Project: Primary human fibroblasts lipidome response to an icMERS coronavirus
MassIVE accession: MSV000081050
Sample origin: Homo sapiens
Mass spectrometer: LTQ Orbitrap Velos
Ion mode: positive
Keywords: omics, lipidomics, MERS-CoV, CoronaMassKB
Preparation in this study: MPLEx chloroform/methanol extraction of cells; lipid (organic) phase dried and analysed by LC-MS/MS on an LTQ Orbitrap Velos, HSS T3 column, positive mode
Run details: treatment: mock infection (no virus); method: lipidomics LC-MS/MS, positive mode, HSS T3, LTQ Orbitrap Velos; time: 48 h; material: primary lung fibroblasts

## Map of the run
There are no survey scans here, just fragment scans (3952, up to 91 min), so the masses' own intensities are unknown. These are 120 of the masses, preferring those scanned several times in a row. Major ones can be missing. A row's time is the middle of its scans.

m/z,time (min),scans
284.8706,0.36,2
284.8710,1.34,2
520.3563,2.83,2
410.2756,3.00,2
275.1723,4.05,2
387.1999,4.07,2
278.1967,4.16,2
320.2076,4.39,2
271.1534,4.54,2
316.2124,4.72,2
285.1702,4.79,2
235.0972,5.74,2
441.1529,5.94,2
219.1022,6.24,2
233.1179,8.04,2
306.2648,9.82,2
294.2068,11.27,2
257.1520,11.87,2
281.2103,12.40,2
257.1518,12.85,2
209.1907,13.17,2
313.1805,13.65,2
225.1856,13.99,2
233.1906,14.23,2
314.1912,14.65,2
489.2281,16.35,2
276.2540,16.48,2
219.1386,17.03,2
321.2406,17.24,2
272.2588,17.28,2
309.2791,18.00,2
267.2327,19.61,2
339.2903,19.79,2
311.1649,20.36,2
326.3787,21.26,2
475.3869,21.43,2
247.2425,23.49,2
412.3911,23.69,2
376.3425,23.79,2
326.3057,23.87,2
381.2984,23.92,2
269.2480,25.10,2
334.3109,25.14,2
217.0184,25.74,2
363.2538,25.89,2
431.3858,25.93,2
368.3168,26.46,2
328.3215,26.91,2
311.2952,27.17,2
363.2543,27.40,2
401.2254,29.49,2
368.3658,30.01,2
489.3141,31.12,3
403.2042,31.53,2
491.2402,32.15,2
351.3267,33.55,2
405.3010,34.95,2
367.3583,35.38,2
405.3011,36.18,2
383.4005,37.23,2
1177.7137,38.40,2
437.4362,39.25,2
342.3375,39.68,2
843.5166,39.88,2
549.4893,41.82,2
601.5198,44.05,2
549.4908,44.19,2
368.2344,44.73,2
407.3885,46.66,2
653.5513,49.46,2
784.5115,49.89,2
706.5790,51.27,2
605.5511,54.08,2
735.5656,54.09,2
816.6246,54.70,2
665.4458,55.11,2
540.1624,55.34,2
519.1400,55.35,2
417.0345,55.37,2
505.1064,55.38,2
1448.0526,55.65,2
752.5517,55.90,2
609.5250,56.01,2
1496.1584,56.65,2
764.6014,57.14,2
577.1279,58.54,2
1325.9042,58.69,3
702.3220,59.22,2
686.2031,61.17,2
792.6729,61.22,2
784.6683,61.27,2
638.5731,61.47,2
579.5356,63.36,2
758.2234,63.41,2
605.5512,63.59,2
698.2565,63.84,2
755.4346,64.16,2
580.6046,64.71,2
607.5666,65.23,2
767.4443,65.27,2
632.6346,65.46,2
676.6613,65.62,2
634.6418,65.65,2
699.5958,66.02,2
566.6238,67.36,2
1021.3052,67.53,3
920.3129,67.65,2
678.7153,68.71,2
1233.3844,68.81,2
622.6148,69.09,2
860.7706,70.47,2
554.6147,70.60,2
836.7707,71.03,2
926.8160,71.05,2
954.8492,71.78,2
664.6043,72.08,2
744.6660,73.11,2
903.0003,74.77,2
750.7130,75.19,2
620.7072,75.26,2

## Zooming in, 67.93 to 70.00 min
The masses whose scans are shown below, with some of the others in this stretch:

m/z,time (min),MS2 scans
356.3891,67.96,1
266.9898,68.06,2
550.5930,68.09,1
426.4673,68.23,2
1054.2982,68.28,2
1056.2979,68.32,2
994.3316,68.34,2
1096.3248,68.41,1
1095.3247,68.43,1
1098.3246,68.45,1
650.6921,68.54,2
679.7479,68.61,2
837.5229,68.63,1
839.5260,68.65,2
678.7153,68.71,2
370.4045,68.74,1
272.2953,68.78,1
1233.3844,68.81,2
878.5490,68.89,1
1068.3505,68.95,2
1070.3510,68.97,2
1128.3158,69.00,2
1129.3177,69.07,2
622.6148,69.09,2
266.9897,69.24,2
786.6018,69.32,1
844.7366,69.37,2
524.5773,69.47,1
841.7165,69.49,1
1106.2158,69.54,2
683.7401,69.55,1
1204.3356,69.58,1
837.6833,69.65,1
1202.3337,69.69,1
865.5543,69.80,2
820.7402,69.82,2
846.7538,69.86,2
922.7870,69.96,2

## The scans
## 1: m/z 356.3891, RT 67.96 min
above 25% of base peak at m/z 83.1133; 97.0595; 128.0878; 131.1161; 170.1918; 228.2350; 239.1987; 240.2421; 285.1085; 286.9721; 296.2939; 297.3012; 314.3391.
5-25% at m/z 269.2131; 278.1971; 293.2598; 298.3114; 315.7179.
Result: Tentative composition C23H50NO+. This scan alone may not settle the call. Some main peaks are unassigned, so the spectrum may be mixed.

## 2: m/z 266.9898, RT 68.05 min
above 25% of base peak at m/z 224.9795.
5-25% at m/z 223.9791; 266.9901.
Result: Likely inorganic or metal-containing ion.

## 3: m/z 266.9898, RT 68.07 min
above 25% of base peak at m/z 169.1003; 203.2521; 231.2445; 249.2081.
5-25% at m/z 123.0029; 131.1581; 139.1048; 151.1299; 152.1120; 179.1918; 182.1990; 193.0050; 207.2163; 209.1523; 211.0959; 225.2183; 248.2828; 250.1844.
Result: Likely inorganic or metal-containing ion. This scan alone may not settle the call.

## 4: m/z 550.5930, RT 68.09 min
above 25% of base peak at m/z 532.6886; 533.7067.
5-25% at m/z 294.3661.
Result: Ion formula C37H76NO+; adduct and structure open. This scan alone may not settle the call.

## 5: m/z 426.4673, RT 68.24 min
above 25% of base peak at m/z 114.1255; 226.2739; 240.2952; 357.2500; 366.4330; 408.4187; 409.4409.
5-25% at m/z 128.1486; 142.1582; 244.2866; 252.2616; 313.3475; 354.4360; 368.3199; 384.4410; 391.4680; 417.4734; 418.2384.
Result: Ion formula C28H60NO+; adduct and structure open. This scan alone may not settle the call. Some main peaks are unassigned, so the spectrum may be mixed.

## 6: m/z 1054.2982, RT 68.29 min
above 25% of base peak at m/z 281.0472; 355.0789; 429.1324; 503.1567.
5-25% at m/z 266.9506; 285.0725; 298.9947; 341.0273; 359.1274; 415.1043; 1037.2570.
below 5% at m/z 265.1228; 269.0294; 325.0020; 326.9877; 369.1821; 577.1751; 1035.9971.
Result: Likely siloxane background ion. This scan alone may not settle the call.

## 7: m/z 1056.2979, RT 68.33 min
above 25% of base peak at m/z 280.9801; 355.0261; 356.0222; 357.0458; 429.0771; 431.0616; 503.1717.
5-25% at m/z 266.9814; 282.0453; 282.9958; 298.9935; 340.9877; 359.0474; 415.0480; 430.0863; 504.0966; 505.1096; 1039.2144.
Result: Likely siloxane background ion. This scan alone may not settle the call.

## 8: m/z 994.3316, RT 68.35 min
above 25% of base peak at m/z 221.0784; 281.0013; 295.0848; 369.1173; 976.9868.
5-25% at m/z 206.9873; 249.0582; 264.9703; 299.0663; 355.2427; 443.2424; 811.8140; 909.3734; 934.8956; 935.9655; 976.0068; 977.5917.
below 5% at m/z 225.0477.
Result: Likely siloxane background ion. This scan alone may not settle the call.

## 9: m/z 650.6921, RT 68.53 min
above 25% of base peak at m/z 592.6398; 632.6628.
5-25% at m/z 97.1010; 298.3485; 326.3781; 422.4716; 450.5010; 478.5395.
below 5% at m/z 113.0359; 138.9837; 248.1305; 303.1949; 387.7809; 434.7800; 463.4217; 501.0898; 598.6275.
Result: Likely inorganic or metal-containing ion. This scan alone may not settle the call.

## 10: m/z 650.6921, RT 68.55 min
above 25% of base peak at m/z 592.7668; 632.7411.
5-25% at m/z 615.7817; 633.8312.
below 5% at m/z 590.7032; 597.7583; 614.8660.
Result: Likely inorganic or metal-containing ion.

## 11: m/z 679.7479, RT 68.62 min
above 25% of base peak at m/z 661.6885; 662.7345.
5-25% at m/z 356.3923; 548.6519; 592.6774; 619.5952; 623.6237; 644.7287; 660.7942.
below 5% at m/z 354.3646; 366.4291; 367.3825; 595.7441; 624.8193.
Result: Likely inorganic or metal-containing ion.

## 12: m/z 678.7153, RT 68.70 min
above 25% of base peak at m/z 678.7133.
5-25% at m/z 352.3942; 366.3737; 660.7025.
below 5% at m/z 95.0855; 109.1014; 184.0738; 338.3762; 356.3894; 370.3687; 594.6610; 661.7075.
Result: Tentative composition C45H92NO2+. This scan alone may not settle the call.
Peak assignments: 678.7133: C45H92NO2+ (precursor) | 660.7025: C45H90NO+ (H2O lost) | 370.3687: C23H48NO2+ | 366.3737: C24H48NO+ | 356.3894: C23H50NO+ | 352.3942: C24H50N+ | 109.1014: C8H13+ | 95.0855: C7H11+

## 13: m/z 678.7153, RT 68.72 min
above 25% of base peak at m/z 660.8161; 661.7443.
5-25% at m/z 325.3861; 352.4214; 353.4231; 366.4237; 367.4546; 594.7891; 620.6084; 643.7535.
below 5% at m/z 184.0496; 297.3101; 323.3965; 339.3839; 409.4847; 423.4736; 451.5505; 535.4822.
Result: Tentative composition C45H92NO2+. This scan alone may not settle the call.

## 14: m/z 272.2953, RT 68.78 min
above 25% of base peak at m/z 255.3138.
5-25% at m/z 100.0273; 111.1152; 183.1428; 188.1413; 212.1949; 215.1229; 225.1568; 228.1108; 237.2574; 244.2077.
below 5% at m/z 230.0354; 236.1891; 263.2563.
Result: Tentative composition C17H38NO+. Some main peaks are unassigned, so the spectrum may be mixed.

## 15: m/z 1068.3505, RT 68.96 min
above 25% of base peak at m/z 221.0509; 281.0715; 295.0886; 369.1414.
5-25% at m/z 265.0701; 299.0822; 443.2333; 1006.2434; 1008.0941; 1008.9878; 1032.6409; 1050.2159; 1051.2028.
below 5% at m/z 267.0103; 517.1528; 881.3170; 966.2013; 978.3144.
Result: Likely siloxane background ion. This scan alone may not settle the call.

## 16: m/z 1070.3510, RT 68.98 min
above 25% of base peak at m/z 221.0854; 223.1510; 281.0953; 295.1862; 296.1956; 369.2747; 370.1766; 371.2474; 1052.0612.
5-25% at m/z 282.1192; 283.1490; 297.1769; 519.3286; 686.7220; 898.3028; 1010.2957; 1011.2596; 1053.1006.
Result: Likely siloxane background ion. This scan alone may not settle the call.

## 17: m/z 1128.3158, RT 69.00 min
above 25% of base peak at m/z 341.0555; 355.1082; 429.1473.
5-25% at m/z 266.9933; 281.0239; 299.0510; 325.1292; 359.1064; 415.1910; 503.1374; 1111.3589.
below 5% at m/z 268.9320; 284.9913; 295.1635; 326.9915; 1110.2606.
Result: Likely siloxane background ion. This scan alone may not settle the call.

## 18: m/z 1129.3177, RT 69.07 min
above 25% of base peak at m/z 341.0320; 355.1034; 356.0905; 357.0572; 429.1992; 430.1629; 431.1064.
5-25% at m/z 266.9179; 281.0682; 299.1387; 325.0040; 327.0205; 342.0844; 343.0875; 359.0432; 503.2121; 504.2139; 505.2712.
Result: Likely siloxane background ion. This scan alone may not settle the call.

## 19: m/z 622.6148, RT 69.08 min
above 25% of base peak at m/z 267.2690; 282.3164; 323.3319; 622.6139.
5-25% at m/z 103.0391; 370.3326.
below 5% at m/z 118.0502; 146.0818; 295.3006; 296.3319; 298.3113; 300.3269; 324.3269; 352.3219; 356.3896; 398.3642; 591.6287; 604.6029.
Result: Tentatively the lipid Cer 40:1;O2 (C40H79NO3, [M+H]+). This scan alone may not settle the call.
Peak assignments: 622.6139: C40H80NO3+ (precursor) | 604.6029: C40H78NO2+ (H2O lost) | 398.3642: C24H48NO3+ | 370.3326: C22H44NO3+ | 356.3896: C23H50NO+ | 352.3219: C22H42NO2+ | 324.3269: C21H42NO+ | 323.3319: C22H43O+ | 300.3269: C19H42NO+ | 298.3113: C19H40NO+ | 296.3319: C20H42N+ | 295.3006: C20H39O+ | 282.3164: C19H40N+ | 267.2690: C18H35O+ | 118.0502: C4H8NO3+ | 103.0391: C4H7O3+

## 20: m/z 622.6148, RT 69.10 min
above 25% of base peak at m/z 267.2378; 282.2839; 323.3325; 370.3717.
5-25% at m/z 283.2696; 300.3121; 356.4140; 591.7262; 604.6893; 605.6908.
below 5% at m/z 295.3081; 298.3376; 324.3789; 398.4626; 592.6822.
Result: Tentative composition C40H80NO3+.

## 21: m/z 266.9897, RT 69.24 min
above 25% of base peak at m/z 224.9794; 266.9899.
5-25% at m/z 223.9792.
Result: Likely inorganic or metal-containing ion.

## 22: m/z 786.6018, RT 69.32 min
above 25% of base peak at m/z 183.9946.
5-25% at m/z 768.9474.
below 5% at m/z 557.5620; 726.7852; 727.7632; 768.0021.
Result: Tentative composition C44H85NO8P+. Class: Glycerophospholipids.

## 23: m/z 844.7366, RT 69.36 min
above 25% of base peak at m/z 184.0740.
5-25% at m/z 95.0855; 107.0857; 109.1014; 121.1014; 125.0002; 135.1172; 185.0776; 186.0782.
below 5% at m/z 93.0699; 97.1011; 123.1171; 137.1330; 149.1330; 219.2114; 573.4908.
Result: By mass alone: 135.1172 C10H15+, 121.1014 C9H13+, 109.1014 C8H13+, 107.0857 C8H11+, 95.0855 C7H11+.

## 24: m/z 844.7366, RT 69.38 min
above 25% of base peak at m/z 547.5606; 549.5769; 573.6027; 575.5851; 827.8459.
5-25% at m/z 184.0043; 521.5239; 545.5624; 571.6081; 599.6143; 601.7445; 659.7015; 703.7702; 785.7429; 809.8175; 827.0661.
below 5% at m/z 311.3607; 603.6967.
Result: Ion formula C53H98NO6+; adduct and structure open. This scan alone may not settle the call.

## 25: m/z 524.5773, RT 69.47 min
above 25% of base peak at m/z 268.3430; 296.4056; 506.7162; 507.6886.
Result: Likely inorganic or metal-containing ion.

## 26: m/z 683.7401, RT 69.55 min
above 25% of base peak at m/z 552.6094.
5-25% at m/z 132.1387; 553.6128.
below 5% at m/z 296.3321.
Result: Likely inorganic or metal-containing ion.

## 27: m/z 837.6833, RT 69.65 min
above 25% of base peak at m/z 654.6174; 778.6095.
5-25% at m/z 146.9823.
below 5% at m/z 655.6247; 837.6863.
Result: Probably SM 42:1;O2, C47H95N2O6P, as [M+Na]+.
Peak assignments: 837.6863: C47H95N2NaO6P+ (precursor) | 778.6095: C44H86NNaO6P+ (C3H9N lost) | 146.9823: C2H5NaO4P+

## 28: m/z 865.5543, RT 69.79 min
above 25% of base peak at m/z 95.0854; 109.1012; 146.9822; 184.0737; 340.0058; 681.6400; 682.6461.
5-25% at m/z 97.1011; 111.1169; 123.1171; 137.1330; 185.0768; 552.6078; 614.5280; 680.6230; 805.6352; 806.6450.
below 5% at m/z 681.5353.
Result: By mass alone: 137.1330 C10H17+, 123.1171 C9H15+, 111.1169 C8H15+, 109.1012 C8H13+, 97.1011 C7H13+, 95.0854 C7H11+.

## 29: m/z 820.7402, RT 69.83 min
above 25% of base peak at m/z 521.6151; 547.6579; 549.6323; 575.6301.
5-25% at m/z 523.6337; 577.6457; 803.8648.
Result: Tentative composition C51H98NO6+. This scan alone may not settle the call.

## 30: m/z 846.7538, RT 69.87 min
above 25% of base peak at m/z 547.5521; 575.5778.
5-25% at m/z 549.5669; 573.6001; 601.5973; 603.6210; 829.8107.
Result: Likely formula C53H96O6 ([M+NH4]+, ion C53H100NO6+). Class: Glycerolipids. This scan alone may not settle the call.
Peak assignments: 575.5778: C39H75O2+ | 573.6001: C40H77O+

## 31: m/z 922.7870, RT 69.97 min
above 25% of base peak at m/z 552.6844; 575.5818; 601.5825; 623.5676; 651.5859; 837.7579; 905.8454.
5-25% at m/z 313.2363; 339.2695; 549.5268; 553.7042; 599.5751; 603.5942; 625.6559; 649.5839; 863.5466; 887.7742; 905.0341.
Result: Tentative composition C59H104NO6+.

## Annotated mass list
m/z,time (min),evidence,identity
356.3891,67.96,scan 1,tentatively C23H50NO+ (the spectrum may be mixed)
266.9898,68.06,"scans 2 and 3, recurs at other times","probably an inorganic or metal-containing ion (perhaps background, or a peak's tail)"
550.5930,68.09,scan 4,probably C37H76NO+
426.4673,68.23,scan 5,probably C28H60NO+ (the spectrum may be mixed)
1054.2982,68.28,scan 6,probably a siloxane background ion
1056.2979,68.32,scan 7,probably a siloxane background ion
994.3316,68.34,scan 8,probably a siloxane background ion
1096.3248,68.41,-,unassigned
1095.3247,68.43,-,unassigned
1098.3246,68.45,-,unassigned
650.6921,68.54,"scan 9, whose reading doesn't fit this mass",unassigned
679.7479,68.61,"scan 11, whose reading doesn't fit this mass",unassigned
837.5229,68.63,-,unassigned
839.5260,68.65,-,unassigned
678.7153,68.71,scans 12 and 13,tentatively C45H92NO2+
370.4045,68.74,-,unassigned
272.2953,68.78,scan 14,tentatively C17H38NO+ (the spectrum may be mixed)
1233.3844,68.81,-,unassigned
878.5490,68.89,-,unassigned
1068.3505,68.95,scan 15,probably a siloxane background ion
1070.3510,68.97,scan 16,probably a siloxane background ion
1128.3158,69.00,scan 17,probably a siloxane background ion
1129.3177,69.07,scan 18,probably a siloxane background ion
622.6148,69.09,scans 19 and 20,"tentatively Cer 40:1;O2, C40H79NO3 [M+H]+"
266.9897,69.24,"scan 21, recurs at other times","probably an inorganic or metal-containing ion (perhaps background, or a peak's tail)"
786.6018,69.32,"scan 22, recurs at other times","tentatively C44H85NO8P+ (perhaps background, or a peak's tail)"
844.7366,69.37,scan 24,probably C53H98NO6+
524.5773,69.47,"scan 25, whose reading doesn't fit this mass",unassigned
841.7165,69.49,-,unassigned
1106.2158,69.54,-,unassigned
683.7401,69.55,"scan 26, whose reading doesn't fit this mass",unassigned
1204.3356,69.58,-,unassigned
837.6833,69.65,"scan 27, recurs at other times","likely SM 42:1;O2, C47H95N2O6P [M+Na]+ (perhaps background, or a peak's tail)"
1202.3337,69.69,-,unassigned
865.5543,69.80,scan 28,unassigned
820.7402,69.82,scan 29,tentatively C51H98NO6+
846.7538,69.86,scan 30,probably C53H96O6 [M+NH4]+
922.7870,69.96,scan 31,tentatively C59H104NO6+